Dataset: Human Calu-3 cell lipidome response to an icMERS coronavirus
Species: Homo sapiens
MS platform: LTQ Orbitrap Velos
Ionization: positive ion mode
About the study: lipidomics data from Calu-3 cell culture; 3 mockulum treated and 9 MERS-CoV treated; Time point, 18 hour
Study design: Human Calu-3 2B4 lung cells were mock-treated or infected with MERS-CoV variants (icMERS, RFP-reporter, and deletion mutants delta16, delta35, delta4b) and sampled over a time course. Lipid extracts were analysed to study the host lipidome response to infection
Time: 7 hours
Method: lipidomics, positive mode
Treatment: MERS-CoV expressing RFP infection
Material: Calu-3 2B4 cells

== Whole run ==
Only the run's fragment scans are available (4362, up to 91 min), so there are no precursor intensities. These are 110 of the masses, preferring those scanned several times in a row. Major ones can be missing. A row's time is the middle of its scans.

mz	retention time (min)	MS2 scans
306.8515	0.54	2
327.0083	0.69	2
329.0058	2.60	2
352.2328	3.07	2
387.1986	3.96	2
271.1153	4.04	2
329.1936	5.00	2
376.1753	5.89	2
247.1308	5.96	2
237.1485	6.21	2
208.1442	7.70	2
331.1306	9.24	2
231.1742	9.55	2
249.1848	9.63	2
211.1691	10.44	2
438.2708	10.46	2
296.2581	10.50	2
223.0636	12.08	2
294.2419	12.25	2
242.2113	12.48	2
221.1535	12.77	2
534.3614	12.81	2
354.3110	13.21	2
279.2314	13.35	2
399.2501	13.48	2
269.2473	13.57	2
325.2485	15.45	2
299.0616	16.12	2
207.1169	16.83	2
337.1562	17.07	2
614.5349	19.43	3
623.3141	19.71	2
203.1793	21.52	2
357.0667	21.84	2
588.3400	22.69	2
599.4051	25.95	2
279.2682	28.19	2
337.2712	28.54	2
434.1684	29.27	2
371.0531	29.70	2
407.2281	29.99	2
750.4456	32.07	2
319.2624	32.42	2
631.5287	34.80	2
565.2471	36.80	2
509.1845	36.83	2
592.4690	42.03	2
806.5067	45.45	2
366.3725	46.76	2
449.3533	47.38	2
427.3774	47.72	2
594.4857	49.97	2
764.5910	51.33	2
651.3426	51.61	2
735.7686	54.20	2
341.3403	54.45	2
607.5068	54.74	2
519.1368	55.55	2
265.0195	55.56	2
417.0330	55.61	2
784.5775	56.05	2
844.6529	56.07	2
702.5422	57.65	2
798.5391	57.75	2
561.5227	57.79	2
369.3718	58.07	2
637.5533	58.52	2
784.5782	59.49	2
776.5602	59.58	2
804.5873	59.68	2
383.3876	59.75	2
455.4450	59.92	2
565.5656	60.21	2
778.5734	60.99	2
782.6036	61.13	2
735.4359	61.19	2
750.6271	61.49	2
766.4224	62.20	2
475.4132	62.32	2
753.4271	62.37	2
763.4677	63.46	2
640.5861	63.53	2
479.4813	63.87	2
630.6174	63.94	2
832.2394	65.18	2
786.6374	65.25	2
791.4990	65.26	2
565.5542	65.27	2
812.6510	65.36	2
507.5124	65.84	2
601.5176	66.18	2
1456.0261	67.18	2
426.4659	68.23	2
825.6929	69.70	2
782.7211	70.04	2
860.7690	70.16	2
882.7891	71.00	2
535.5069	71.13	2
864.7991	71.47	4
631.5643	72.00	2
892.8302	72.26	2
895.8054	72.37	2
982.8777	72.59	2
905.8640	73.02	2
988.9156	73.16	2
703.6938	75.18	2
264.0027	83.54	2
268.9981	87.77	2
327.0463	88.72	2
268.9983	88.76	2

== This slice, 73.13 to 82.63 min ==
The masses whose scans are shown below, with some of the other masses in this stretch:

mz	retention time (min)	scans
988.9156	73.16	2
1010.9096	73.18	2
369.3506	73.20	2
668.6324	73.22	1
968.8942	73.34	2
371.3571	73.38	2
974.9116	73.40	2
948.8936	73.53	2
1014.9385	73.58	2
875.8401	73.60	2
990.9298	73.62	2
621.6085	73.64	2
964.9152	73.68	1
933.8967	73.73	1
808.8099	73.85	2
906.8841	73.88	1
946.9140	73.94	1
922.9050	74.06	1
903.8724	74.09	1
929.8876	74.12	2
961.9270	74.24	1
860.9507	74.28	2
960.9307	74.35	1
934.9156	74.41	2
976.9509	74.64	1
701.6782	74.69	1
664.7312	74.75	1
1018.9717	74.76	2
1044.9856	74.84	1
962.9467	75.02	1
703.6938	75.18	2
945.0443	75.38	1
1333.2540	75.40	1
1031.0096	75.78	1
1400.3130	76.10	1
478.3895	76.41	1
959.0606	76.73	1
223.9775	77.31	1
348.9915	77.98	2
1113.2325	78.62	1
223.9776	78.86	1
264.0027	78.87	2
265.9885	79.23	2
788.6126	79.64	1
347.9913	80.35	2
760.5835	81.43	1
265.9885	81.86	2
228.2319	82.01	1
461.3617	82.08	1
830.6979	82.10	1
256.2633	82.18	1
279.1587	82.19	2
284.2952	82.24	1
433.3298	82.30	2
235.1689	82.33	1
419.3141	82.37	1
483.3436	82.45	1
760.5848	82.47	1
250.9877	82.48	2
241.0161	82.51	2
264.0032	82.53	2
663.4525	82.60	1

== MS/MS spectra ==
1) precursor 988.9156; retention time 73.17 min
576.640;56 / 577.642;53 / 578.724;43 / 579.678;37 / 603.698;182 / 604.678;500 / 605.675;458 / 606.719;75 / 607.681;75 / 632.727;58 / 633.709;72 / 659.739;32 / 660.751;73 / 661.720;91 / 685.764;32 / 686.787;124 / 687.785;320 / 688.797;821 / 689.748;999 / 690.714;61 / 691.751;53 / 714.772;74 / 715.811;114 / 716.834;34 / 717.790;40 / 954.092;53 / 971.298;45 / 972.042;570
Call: Best ion formula, uncertain: C63H120NO6+. What was isolated is the M+2 isotope of that ion.

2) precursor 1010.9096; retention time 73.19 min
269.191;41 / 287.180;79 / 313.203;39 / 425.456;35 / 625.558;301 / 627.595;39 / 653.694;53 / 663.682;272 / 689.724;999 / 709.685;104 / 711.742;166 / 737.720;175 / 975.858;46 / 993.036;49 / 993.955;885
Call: Best ion formula, uncertain: C65H120NO6+. A better scan would help confirm this.

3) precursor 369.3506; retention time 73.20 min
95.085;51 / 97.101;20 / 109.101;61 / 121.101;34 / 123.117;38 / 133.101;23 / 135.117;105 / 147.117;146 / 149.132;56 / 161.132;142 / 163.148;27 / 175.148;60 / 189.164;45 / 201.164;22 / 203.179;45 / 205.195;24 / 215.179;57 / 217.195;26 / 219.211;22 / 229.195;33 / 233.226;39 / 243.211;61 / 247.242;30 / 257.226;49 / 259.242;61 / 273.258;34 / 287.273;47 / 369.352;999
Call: Composition C27H45+; not identified further.
Peak formulas, by exact mass: m/z 95.085 C7H11+ | m/z 97.101 C7H13+ | m/z 109.101 C8H13+ | m/z 121.101 C9H13+ | m/z 123.117 C9H15+ | m/z 133.101 C10H13+ | m/z 135.117 C10H15+ | m/z 147.117 C11H15+ | m/z 149.132 C11H17+ | m/z 161.132 C12H17+ | m/z 163.148 C12H19+ | m/z 175.148 C13H19+ | m/z 189.164 C14H21+ | m/z 201.164 C15H21+ | m/z 203.179 C15H23+ | m/z 205.195 C15H25+ | m/z 215.179 C16H23+ | m/z 217.195 C16H25+ | m/z 219.211 C16H27+ | m/z 229.195 C17H25+ | m/z 233.226 C17H29+ | m/z 243.211 C18H27+ | m/z 247.242 C18H31+ | m/z 257.226 C19H29+ | m/z 259.242 C19H31+ | m/z 273.258 C20H33+ (loss of C7H12) | m/z 287.273 C21H35+ (loss of C6H10) | m/z 369.352 C27H45+ precursor

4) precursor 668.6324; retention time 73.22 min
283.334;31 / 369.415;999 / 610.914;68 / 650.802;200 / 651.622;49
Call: Composition C45H82NO2+; not identified further. A better scan would help confirm this. Much of the strong signal is not assigned to this ion.

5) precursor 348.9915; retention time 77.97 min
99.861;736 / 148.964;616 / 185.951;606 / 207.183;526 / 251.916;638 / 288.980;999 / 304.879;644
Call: Reads as inorganic or metal-containing ion.

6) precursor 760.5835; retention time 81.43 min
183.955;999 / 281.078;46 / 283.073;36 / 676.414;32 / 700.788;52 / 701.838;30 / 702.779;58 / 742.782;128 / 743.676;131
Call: Composition C42H83NO8P+; not identified further.
Peak formulas, by exact mass: m/z 281.078 C10H18O7P+

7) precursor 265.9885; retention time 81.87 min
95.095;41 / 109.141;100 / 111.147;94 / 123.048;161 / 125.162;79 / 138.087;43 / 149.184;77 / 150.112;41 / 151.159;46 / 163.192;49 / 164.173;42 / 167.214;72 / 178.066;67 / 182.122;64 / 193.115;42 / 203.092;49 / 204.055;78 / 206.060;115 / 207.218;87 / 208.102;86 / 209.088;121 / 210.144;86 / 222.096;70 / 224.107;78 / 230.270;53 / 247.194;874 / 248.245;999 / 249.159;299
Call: Reads as inorganic or metal-containing ion. A better scan would help confirm this.

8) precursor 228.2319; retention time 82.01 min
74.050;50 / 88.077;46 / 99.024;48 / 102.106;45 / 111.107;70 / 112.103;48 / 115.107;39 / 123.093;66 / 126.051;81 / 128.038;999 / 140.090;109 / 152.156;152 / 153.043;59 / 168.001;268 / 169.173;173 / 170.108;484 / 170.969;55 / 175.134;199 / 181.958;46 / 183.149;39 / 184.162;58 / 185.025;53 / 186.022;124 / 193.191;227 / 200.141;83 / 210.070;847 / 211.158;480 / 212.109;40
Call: Best ion formula, uncertain: C14H30NO+. A better scan would help confirm this. Much of the strong signal is not assigned to this ion.

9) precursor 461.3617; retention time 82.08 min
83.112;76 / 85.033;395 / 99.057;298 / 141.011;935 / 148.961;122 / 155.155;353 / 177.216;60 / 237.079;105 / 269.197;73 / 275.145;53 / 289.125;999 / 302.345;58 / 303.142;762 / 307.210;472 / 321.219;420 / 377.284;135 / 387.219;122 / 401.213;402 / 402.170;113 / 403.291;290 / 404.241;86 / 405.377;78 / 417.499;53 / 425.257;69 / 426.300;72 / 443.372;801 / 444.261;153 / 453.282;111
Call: Composition C29H49O4+; not identified further. A better scan would help confirm this. Much of the strong signal is not assigned to this ion.

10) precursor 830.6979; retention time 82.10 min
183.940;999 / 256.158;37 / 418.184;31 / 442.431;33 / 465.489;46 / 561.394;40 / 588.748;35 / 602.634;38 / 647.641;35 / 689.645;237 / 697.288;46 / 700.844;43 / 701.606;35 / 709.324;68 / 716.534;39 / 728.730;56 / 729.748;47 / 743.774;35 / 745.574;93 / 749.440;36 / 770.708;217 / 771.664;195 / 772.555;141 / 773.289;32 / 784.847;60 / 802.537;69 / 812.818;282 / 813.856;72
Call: Best ion formula, uncertain: C48H97NO7P+. A better scan would help confirm this.

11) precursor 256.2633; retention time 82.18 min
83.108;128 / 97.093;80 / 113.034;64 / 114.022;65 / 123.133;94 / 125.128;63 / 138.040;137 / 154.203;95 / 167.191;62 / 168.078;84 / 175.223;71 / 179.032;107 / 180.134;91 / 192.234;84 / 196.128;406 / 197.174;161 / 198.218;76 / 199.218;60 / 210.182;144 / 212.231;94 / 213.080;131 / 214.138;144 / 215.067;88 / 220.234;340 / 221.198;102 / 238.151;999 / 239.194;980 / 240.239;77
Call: Best ion formula, uncertain: C16H34NO+.

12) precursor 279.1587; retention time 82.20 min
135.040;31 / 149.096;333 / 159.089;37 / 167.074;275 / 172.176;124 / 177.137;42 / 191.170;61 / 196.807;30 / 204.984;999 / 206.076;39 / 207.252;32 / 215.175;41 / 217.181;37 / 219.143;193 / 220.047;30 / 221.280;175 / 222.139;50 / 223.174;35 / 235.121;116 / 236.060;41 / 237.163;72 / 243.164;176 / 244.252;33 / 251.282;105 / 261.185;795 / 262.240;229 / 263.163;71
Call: Best ion formula, uncertain: C16H23O4+. Much of the strong signal is not assigned to this ion.

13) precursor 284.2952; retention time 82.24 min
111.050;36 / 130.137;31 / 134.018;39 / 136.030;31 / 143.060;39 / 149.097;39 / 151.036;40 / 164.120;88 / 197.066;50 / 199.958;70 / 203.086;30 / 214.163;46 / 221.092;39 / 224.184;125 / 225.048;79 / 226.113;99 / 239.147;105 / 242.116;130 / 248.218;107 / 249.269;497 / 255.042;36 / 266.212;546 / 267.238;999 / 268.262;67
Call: Best ion formula, uncertain: C18H38NO+. A better scan would help confirm this. Much of the strong signal is not assigned to this ion.

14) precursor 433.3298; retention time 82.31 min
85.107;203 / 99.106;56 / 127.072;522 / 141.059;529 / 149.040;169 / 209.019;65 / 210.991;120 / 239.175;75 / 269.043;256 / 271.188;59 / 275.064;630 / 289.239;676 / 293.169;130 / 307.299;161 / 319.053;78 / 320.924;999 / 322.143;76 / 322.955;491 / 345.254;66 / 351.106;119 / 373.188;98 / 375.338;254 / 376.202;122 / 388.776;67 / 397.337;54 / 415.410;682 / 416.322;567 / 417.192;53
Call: Best ion formula, uncertain: C27H45O4+. A better scan would help confirm this. Much of the strong signal is not assigned to this ion.

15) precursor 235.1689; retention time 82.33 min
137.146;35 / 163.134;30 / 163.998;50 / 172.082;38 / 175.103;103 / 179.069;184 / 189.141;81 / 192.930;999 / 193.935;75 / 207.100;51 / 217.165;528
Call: Best ion formula, uncertain: C15H23O2+. A better scan would help confirm this. Much of the strong signal is not assigned to this ion.

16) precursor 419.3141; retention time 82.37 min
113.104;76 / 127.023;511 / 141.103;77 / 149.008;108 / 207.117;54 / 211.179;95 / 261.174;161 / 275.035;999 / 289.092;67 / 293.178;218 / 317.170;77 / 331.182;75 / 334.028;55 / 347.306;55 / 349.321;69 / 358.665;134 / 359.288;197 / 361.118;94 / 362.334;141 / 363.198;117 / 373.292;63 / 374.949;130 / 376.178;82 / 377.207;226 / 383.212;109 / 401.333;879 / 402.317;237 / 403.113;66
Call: Best ion formula, uncertain: C26H43O4+. A better scan would help confirm this. Much of the strong signal is not assigned to this ion.

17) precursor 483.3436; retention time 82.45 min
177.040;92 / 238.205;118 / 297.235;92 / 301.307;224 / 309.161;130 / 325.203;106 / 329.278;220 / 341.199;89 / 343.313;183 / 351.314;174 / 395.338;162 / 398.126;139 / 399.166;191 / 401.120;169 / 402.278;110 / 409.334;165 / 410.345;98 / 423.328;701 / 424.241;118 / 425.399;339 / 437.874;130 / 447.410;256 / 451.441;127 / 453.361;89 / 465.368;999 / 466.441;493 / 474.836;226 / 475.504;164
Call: Best ion formula, uncertain: C29H48NaO4+. Another ion of the same compound would help confirm this.

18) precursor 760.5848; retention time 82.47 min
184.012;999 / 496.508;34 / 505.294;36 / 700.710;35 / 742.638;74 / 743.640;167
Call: Composition C42H83NO8P+; not identified further.

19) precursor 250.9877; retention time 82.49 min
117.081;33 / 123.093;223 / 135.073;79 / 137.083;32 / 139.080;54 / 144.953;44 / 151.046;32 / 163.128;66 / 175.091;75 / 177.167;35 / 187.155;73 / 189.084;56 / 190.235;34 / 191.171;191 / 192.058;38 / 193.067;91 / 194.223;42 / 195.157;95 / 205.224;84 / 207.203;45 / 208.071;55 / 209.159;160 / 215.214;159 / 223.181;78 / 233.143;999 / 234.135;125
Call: Reads as inorganic or metal-containing ion. A better scan would help confirm this.

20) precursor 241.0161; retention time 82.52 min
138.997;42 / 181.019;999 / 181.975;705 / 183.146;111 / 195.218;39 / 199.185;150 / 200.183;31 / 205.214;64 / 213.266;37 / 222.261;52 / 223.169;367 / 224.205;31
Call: Reads as inorganic or metal-containing ion. A better scan would help confirm this.

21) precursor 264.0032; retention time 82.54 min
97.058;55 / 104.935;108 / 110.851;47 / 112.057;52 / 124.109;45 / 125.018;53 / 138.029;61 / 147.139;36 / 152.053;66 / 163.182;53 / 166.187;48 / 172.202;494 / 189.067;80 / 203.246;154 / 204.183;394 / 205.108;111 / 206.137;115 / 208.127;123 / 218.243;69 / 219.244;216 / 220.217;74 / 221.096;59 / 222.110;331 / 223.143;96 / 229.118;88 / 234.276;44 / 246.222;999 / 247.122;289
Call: Reads as inorganic or metal-containing ion. A better scan would help confirm this.

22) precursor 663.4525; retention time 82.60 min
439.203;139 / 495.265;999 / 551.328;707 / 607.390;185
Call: [M+H]+ of C42H63O4P; best candidate, uncertain: Tris(2,4-di-tert-butylphenyl)phosphate, CC(C)(C)c1ccc(OP(=O)(Oc2ccc(C(C)(C)C)cc2C(C)(C)C)Oc2ccc(C(C)(C)C)cc2C(C)(C)C)c(C(C)(C)C)c1.
Peak formulas, by exact mass: m/z 439.203 C26H32O4P+ | m/z 495.265 C30H40O4P+ | m/z 551.328 C34H48O4P+ | m/z 607.390 C38H56O4P+ (loss of C4H8)
Chance of each structure for C42H63O4P [M+H]+: Tris(2,4-di-tert-butylphenyl)phosphate, CC(C)(C)c1ccc(OP(=O)(Oc2ccc(C(C)(C)C)cc2C(C)(C)C)Oc2ccc(C(C)(C)C)cc2C(C)(C)C)c(C(C)(C)C)c1 54% | tris(3,5-ditert-butylphenyl) phosphate, CC(C)(C)c1cc(OP(=O)(Oc2cc(C(C)(C)C)cc(C(C)(C)C)c2)Oc2cc(C(C)(C)C)cc(C(C)(C)C)c2)cc(C(C)(C)C)c1 4% | none of these 42%

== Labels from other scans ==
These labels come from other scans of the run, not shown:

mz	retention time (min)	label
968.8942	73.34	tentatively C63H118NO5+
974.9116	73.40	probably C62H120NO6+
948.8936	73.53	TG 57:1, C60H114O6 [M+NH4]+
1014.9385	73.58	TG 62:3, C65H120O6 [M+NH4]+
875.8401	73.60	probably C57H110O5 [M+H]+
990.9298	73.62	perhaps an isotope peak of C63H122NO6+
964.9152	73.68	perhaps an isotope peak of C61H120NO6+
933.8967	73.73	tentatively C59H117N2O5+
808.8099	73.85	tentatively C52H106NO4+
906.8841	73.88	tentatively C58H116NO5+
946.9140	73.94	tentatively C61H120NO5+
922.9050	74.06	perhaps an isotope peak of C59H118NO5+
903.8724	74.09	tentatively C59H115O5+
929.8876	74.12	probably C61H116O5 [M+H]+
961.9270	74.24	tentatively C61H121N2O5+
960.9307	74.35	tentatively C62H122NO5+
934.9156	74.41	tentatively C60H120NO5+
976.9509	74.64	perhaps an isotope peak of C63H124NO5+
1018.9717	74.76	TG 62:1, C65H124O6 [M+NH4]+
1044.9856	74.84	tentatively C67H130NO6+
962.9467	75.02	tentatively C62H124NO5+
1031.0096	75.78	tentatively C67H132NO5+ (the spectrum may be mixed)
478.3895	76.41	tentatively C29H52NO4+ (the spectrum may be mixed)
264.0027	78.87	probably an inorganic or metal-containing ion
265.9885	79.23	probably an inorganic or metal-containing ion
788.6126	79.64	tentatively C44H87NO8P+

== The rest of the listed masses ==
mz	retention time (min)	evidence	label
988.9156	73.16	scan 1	perhaps an isotope peak of C63H120NO6+
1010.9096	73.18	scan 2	tentatively C65H120NO6+
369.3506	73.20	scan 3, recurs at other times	C27H45+ (perhaps background, or a peak's tail)
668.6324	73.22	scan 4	probably C45H82NO2+ (the spectrum may be mixed)
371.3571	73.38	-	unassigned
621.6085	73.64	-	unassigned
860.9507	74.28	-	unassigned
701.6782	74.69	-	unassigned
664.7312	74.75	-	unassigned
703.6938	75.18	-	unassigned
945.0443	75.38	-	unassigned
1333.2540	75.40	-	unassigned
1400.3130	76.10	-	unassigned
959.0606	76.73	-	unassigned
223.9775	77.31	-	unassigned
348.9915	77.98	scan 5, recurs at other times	probably an inorganic or metal-containing ion (perhaps background, or a peak's tail)
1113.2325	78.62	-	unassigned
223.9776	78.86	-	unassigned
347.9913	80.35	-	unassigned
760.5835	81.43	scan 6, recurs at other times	C42H83NO8P+ (perhaps background, or a peak's tail)
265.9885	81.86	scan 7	probably an inorganic or metal-containing ion
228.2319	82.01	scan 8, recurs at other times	tentatively C14H30NO+ (the spectrum may be mixed) (perhaps background, or a peak's tail)
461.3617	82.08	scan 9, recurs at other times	probably C29H49O4+ (the spectrum may be mixed) (perhaps background, or a peak's tail)
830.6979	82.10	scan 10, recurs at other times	tentatively C48H97NO7P+ (perhaps background, or a peak's tail)
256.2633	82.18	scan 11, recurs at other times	tentatively C16H34NO+ (perhaps background, or a peak's tail)
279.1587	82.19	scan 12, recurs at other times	tentatively C16H23O4+ (the spectrum may be mixed) (perhaps background, or a peak's tail)
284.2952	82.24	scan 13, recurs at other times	tentatively C18H38NO+ (the spectrum may be mixed) (perhaps background, or a peak's tail)
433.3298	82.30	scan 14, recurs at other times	tentatively C27H45O4+ (the spectrum may be mixed) (perhaps background, or a peak's tail)
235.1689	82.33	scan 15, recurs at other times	tentatively C15H23O2+ (the spectrum may be mixed) (perhaps background, or a peak's tail)
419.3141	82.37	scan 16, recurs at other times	tentatively C26H43O4+ (the spectrum may be mixed) (perhaps background, or a peak's tail)
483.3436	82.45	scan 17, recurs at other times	tentatively C29H48NaO4+ (perhaps background, or a peak's tail)
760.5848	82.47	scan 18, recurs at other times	C42H83NO8P+ (perhaps background, or a peak's tail)
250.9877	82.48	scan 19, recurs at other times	probably an inorganic or metal-containing ion (perhaps background, or a peak's tail)
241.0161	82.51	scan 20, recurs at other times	probably an inorganic or metal-containing ion (perhaps background, or a peak's tail)
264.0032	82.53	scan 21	probably an inorganic or metal-containing ion
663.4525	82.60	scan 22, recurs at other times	tentatively Tris(2,4-di-tert-butylphenyl)phosphate, C42H63O4P [M+H]+, usually a lab contaminant (perhaps background, or a peak's tail)